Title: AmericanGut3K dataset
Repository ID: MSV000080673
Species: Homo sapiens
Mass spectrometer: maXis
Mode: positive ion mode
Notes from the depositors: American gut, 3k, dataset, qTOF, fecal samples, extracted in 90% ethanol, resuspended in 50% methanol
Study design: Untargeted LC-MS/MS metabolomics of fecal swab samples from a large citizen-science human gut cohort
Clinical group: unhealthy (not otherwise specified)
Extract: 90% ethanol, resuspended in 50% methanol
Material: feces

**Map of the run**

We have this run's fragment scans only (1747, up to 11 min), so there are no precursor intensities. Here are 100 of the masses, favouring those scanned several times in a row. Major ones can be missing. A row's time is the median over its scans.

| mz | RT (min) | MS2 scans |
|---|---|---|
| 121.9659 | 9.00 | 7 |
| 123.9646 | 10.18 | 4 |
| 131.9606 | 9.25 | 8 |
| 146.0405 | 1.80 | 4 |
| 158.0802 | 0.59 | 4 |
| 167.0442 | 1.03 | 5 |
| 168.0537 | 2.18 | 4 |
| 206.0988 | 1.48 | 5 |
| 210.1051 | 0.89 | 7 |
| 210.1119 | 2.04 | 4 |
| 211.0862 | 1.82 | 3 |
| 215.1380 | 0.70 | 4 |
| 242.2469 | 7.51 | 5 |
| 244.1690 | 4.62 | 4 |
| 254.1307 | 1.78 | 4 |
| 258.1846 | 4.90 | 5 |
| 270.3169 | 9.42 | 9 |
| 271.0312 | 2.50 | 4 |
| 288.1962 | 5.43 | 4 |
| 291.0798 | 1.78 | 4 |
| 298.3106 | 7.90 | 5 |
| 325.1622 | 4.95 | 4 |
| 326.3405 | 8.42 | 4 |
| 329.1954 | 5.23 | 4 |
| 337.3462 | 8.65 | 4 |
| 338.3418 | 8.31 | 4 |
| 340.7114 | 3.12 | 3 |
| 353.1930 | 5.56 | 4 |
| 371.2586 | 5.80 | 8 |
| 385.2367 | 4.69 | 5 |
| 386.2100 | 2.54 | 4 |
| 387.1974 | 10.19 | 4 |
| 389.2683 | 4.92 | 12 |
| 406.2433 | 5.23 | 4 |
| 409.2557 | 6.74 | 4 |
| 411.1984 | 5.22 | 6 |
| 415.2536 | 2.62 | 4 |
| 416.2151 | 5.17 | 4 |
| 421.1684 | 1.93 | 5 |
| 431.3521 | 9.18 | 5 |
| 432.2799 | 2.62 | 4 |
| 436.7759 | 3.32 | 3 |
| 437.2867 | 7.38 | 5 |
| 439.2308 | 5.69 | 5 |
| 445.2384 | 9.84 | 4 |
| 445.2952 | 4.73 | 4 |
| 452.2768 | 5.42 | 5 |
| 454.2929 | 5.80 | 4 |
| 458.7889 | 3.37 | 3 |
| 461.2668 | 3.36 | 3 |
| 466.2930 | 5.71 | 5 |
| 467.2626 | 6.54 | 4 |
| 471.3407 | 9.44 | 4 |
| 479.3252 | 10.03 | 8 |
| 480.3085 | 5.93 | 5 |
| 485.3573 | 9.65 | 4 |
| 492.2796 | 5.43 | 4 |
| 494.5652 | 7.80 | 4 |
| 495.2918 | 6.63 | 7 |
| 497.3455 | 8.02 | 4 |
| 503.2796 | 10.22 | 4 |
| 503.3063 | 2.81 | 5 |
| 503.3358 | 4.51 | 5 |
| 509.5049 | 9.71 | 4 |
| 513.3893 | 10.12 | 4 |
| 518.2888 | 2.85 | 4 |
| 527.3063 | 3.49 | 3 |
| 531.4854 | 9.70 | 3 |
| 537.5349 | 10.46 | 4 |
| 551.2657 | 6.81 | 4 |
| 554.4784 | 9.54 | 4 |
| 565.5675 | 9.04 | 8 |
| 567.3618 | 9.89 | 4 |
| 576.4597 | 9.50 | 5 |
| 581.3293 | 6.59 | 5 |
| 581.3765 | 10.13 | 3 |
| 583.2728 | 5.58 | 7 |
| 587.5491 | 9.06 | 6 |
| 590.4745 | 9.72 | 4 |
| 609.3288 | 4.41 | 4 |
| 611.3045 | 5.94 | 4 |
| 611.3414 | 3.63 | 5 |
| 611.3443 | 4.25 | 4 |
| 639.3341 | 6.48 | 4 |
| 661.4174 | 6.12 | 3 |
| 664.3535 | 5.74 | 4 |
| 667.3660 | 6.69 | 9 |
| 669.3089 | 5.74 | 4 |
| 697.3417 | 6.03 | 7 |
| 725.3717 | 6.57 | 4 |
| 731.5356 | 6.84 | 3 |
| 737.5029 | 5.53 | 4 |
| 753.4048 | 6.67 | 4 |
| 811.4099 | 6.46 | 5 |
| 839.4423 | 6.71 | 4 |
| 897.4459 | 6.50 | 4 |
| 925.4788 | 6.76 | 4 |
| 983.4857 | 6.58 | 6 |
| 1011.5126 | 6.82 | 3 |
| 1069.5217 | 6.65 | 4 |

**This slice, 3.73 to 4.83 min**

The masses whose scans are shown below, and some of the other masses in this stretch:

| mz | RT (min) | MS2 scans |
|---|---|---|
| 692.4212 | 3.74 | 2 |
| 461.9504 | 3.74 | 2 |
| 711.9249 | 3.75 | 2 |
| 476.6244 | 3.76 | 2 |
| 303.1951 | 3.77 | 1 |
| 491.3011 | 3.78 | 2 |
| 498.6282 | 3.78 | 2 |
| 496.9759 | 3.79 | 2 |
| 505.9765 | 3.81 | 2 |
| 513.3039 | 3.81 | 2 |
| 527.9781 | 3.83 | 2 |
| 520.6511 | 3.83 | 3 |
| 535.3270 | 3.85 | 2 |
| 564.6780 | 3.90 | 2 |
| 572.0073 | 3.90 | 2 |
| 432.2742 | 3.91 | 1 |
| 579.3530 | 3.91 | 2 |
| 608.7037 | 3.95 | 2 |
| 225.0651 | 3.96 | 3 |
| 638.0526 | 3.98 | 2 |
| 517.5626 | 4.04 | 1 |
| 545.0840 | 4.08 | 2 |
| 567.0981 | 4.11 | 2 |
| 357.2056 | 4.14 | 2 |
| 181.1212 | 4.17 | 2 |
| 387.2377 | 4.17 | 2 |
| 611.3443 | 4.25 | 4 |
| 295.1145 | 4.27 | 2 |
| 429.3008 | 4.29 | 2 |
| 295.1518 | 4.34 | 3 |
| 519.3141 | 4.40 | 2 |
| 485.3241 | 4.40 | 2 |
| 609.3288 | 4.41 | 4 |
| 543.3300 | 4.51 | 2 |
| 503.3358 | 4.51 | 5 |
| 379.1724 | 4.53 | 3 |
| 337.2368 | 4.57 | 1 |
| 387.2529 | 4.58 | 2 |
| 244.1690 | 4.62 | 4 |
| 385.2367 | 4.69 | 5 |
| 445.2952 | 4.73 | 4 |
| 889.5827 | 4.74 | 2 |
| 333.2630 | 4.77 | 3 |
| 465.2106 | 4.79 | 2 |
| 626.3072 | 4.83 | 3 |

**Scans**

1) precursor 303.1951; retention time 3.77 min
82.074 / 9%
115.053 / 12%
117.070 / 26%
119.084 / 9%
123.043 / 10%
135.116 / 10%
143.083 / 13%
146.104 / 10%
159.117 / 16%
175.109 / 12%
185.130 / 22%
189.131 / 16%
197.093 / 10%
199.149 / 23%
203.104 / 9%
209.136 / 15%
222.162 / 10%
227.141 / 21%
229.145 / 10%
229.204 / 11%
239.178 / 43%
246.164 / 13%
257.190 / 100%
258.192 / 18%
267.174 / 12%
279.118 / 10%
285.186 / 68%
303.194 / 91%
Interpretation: Fragment formulas: 285.186 C19H25O2+, 267.174 C19H23O+, 257.190 C18H25O+, 239.178 C18H23+, 159.117 C12H15+, 117.070 C9H9+. Ion formula C19H27O3+; adduct and structure open. Confidence 1.00.

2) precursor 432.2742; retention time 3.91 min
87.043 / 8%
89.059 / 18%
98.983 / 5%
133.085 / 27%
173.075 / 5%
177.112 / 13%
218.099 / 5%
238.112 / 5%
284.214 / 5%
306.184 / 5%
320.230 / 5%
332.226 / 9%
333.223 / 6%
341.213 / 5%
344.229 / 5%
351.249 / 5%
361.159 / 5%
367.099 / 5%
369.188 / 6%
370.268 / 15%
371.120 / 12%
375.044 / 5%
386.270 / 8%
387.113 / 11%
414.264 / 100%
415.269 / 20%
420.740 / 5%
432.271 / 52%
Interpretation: Precursor loses H2O to 414.264. Assigned product ions: 414.264 C25H36NO4+, 386.270 C24H36NO3+. Ion formula probably C25H38NO5+. Confidence 0.81.

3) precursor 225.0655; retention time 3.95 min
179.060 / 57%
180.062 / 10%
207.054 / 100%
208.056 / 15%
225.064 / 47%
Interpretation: Fragment formulas: 207.054 C13H7N2O+, 179.060 C12H7N2+. C13H8N2O2, seen as [M+H]+. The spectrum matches phenazine-1-carboxylic acid, c12ccccc1nc1c(C(=O)O)cccc1n2 (MSI level 2). Belongs to Organoheterocyclic compounds / Diazanaphthalenes.

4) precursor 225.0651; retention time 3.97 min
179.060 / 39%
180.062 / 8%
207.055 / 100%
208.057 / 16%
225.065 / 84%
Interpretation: Fragment formulas: 207.055 C13H7N2O+, 179.060 C12H7N2+. Putatively phenazine-1-carboxylic acid (C13H8N2O2, [M+H]+): O=C(O)c1cccc2nc3ccccc3nc12. Belongs to Organoheterocyclic compounds > Diazanaphthalenes.

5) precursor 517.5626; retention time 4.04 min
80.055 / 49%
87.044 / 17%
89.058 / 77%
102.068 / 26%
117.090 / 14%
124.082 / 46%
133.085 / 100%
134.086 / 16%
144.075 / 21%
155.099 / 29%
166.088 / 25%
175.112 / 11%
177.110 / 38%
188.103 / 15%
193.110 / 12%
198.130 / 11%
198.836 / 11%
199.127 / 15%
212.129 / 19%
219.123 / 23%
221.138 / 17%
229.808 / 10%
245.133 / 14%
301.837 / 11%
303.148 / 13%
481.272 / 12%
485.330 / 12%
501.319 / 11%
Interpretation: By mass alone: 87.044 C4H7O2+.

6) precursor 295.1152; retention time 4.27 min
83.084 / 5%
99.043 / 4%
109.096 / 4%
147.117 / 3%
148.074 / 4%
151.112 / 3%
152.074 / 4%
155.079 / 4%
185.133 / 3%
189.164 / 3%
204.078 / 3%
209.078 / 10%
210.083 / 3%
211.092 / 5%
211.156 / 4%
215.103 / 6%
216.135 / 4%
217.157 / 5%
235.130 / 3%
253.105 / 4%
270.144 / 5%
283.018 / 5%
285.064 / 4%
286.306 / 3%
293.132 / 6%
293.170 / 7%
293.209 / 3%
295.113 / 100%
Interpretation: Precursor loses C2H2O to 253.105. By mass alone: 151.112 C10H15O+.

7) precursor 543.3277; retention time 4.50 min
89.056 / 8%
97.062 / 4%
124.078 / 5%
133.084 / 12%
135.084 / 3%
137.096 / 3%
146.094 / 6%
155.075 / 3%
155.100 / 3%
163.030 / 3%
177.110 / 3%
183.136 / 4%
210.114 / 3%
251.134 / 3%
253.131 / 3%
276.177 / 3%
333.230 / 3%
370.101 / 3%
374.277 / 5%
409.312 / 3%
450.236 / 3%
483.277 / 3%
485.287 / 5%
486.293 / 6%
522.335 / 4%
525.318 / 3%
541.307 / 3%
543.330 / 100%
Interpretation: Precursor loses H2O to 525.318. Ion formula probably C30H48NaO7+. This ion alone may not settle the call.

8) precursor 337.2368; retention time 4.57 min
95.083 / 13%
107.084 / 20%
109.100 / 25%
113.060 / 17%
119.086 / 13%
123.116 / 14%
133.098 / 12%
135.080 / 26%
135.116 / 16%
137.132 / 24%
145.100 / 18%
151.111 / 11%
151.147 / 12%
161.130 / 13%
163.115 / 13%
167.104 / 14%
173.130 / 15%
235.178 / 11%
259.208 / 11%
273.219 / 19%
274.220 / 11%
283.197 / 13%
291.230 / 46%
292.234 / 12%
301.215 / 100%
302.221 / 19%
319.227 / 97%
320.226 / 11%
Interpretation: Peaks explained: 319.227 C20H31O3+, 301.215 C20H29O2+, 291.230 C19H31O2+. Ion formula C20H33O4+; adduct and structure open. Confidence 1.00.

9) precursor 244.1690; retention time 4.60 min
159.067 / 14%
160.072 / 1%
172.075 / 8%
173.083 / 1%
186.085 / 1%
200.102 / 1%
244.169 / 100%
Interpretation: HHQ, CCCCCCCc1cc(=O)c2ccccc2[nH]1; C16H21NO, [M+H]+. No standard was run. Confidence 1.00.
Candidates for C16H21NO [M+H]+, with the chance of each: HHQ, CCCCCCCc1cc(=O)c2ccccc2[nH]1 (100%); other (0%)

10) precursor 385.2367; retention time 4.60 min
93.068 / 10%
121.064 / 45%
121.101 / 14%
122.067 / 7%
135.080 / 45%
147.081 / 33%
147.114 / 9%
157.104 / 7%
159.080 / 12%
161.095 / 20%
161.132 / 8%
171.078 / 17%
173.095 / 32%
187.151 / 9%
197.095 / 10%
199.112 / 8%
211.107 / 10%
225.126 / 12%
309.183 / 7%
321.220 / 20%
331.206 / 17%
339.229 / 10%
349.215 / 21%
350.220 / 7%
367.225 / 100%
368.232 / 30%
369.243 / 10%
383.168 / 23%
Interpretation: Peaks explained: 367.225 C24H31O3+, 135.080 C9H11O+, 121.064 C8H9O+. Ion formula C24H33O4+; adduct and structure open. Confidence 1.00.

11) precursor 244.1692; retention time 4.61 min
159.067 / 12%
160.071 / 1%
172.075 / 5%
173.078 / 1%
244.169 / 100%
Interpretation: HHQ, CCCCCCCc1cc(=O)c2ccccc2[nH]1; C16H21NO, [M+H]+. No standard was run. Confidence 1.00. Likely class: Quinolines and derivatives.
Candidates for C16H21NO [M+H]+, with the chance of each: HHQ, CCCCCCCc1cc(=O)c2ccccc2[nH]1 (100%); other (0%)

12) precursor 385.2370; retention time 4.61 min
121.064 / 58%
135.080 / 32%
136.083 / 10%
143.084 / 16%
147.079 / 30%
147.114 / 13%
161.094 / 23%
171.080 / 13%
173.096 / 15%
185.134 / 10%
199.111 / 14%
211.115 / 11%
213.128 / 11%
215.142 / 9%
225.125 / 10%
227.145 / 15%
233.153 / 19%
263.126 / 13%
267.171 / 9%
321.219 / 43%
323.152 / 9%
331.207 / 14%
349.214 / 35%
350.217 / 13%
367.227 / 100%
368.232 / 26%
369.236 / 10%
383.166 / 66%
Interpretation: Peaks explained: 367.227 C24H31O3+, 321.219 C23H29O+, 121.064 C8H9O+. Likely formula C24H32O4 ([M+H]+, ion C24H33O4+). Confidence 0.91.
Candidates for C24H32O4 [M+H]+, with the chance of each: CC(CCC(=O)O)C1CCC2C3CCC4=CC(=O)C=CC4(C)C3CC(=O)C12C (29%); CC12C=CC(=O)C=C1CCC1C2CCC2(C)C1C1CCC1C2(O)CCC(=O)O (7%); other (64%)

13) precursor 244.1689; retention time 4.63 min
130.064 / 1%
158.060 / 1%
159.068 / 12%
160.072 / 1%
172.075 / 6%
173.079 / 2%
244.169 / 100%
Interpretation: Fragments: 172.075 C11H10NO+, 158.060 C10H8NO+. HHQ, CCCCCCCc1cc(=O)c2ccccc2[nH]1; C16H21NO, [M+H]+. No standard was run. Confidence 1.00. Likely class: Quinolines and derivatives.
Candidates for C16H21NO [M+H]+, with the chance of each: HHQ, CCCCCCCc1cc(=O)c2ccccc2[nH]1 (100%); other (0%)

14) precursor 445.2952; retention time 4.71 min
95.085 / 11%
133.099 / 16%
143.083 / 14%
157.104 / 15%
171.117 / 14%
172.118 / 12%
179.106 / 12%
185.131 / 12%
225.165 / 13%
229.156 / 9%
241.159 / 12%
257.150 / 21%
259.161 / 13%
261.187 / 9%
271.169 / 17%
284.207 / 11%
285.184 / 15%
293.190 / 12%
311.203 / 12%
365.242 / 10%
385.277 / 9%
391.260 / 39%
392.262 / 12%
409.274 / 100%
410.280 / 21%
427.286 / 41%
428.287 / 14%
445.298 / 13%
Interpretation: Precursor loses 2 H2O to 409.274. Fragment formulas: 409.274 C27H37O3+, 391.260 C27H35O2+, 271.169 C18H23O2+. Ion formula C27H41O5+; adduct and structure open.

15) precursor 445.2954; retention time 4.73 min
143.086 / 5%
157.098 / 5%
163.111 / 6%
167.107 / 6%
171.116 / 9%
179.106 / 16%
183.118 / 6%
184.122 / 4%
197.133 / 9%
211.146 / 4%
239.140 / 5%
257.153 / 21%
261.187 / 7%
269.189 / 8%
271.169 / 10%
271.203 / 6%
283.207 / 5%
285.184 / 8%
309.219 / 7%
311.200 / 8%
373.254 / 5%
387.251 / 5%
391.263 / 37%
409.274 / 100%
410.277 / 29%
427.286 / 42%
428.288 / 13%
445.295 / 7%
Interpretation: Fragment formulas: 427.286 C27H39O4+, 409.274 C27H37O3+, 391.263 C27H35O2+, 257.153 C17H21O2+. Ion formula C27H41O5+; adduct and structure open. Confidence 0.99.

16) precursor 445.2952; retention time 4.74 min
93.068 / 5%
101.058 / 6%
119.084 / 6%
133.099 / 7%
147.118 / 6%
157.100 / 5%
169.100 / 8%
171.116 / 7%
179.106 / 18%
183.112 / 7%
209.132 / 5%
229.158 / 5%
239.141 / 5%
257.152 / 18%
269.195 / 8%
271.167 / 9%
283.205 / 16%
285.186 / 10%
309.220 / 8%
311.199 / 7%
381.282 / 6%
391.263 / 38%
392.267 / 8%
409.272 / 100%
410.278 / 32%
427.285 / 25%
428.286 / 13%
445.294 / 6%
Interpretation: Precursor loses H2O to 427.285, 2 H2O to 409.272, 3 H2O to 391.263. Assigned product ions: 427.285 C27H39O4+, 409.272 C27H37O3+, 391.263 C27H35O2+, 257.152 C17H21O2+. Likely formula C27H40O5 ([M+H]+, ion C27H41O5+). Confidence 0.84.

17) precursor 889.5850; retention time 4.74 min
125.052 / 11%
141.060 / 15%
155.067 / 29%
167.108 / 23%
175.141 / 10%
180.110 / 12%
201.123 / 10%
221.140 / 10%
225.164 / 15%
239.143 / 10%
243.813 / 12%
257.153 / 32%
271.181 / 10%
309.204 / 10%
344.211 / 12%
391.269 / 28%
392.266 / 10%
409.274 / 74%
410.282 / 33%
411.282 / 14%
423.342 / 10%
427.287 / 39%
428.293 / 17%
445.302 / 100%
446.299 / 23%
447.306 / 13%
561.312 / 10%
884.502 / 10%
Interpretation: Comes out with scan 16, and the two masses fit one molecule, C27H40O5, as [M+H]+ there and [2M+H]+ here. That would make the ion C54H81O10+.

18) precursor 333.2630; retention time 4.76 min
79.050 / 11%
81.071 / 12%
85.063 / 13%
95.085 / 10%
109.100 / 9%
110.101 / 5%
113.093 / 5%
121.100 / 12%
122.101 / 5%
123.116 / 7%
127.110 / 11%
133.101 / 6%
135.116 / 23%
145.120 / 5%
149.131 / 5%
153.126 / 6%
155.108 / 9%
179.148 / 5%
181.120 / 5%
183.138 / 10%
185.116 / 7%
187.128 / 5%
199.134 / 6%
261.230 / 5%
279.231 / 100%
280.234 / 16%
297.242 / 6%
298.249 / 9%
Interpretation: Assigned ions: 279.231 C18H31O2+, 135.116 C10H15+, 121.100 C9H13+. Likely formula C18H36O5 ([M+H]+, ion C18H37O5+). Confidence 0.96. Likely class: Fatty Acyls.
Candidates for C18H36O5 [M+H]+, with the chance of each: 10,11,12-trihydroxyoctadecanoic acid, CCCCCCC(O)C(O)C(O)CCCCCCCCC(=O)O (9%); 9,11,12-trihydroxyoctadecanoic acid, CCCCCCC(O)C(O)CC(O)CCCCCCCC(=O)O (4%); 9,10,12-trihydroxyoctadecanoic acid, CCCCCCC(O)CC(O)C(O)CCCCCCCC(=O)O (4%); Isophloionolic acid, O=C(O)CCCCCCCC(O)C(O)CCCCCCCCO (3%); other (80%)

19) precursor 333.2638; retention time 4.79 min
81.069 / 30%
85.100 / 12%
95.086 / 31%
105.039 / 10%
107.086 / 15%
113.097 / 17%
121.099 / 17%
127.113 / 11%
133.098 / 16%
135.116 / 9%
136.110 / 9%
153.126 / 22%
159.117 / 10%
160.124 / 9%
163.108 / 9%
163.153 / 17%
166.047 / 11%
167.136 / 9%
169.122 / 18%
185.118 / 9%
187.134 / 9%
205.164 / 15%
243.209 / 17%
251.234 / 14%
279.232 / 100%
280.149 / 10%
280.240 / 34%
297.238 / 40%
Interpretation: Precursor loses 3 H2O to 279.232. Fragment formulas: 279.232 C18H31O2+, 153.126 C10H17O+, 95.086 C7H11+. Likely formula C18H36O5 ([M+H]+, ion C18H37O5+). Confidence 0.79. Likely class: Fatty Acyls.

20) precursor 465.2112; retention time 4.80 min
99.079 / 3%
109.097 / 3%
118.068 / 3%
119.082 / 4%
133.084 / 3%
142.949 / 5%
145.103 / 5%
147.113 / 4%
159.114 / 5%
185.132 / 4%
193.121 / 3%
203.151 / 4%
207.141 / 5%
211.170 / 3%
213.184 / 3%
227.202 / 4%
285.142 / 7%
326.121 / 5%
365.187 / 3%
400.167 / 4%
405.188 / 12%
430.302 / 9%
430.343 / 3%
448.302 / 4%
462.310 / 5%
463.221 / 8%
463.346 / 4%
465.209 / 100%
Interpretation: Precursor loses C2H4O2 to 405.188. Ion formula probably C22H34NaO9+. A better scan would help confirm this.

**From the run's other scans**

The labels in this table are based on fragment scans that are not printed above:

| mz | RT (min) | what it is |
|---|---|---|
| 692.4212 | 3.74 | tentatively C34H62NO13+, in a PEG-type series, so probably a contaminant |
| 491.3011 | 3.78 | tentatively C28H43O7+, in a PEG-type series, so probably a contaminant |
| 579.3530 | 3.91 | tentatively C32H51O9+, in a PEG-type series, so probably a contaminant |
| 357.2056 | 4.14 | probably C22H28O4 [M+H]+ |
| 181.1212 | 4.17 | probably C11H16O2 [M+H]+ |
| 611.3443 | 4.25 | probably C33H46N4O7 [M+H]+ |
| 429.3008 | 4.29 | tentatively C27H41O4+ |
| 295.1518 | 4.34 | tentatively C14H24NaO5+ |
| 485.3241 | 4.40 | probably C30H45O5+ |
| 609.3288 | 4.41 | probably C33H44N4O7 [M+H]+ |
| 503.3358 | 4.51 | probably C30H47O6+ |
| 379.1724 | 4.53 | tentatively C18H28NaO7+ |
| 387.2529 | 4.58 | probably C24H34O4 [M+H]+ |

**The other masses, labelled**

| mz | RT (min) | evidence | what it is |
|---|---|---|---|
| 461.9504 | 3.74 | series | probably a PEG-type polymer or detergent, one of a series with steps of C2H4O |
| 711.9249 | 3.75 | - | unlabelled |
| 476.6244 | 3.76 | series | probably a PEG-type polymer or detergent, one of a series with steps of C2H4O |
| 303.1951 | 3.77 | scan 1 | C19H27O3+ |
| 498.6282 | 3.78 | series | probably a PEG-type polymer or detergent, one of a series with steps of C2H4O |
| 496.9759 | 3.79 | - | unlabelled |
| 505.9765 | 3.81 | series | probably a PEG-type polymer or detergent, one of a series with steps of C2H4O |
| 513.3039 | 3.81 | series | probably a PEG-type polymer or detergent, one of a series with steps of C2H4O |
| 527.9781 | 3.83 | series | probably a PEG-type polymer or detergent, one of a series with steps of C2H4O |
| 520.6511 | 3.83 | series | probably a PEG-type polymer or detergent, one of a series with steps of C2H4O |
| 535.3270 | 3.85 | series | probably a PEG-type polymer or detergent, one of a series with steps of C2H4O |
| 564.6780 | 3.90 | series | probably a PEG-type polymer or detergent, one of a series with steps of C2H4O |
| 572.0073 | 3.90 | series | probably a PEG-type polymer or detergent, one of a series with steps of C2H4O |
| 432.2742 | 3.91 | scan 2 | tentatively C25H38NO5+ |
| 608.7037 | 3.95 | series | probably a PEG-type polymer or detergent, one of a series with steps of C2H4O |
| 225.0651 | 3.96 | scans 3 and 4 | putatively phenazine-1-carboxylic acid, C13H8N2O2 [M+H]+ |
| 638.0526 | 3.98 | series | probably a PEG-type polymer or detergent, one of a series with steps of C2H4O |
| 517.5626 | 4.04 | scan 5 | unlabelled |
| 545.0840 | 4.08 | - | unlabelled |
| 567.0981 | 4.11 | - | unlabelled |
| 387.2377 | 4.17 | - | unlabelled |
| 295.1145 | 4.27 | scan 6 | unlabelled |
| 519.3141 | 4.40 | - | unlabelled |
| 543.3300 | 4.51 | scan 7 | tentatively C30H48NaO7+ |
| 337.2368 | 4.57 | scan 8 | C20H33O4+ |
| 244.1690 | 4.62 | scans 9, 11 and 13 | HHQ, C16H21NO [M+H]+ |
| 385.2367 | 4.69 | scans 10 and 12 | probably C24H32O4 [M+H]+ |
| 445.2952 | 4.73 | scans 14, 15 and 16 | probably C27H40O5 [M+H]+ |
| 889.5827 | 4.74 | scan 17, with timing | probably [2M+H]+ of the molecule that gives 445.2952 (C27H40O5) |
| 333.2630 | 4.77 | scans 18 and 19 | probably C18H36O5 [M+H]+ |
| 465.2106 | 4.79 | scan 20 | tentatively C22H34NaO9+ |
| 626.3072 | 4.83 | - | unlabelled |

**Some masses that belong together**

- At 4.73 min, 2 masses probably come from one molecule, C27H40O5: 445.2952 [M+H]+ and 889.5827 [2M+H]+.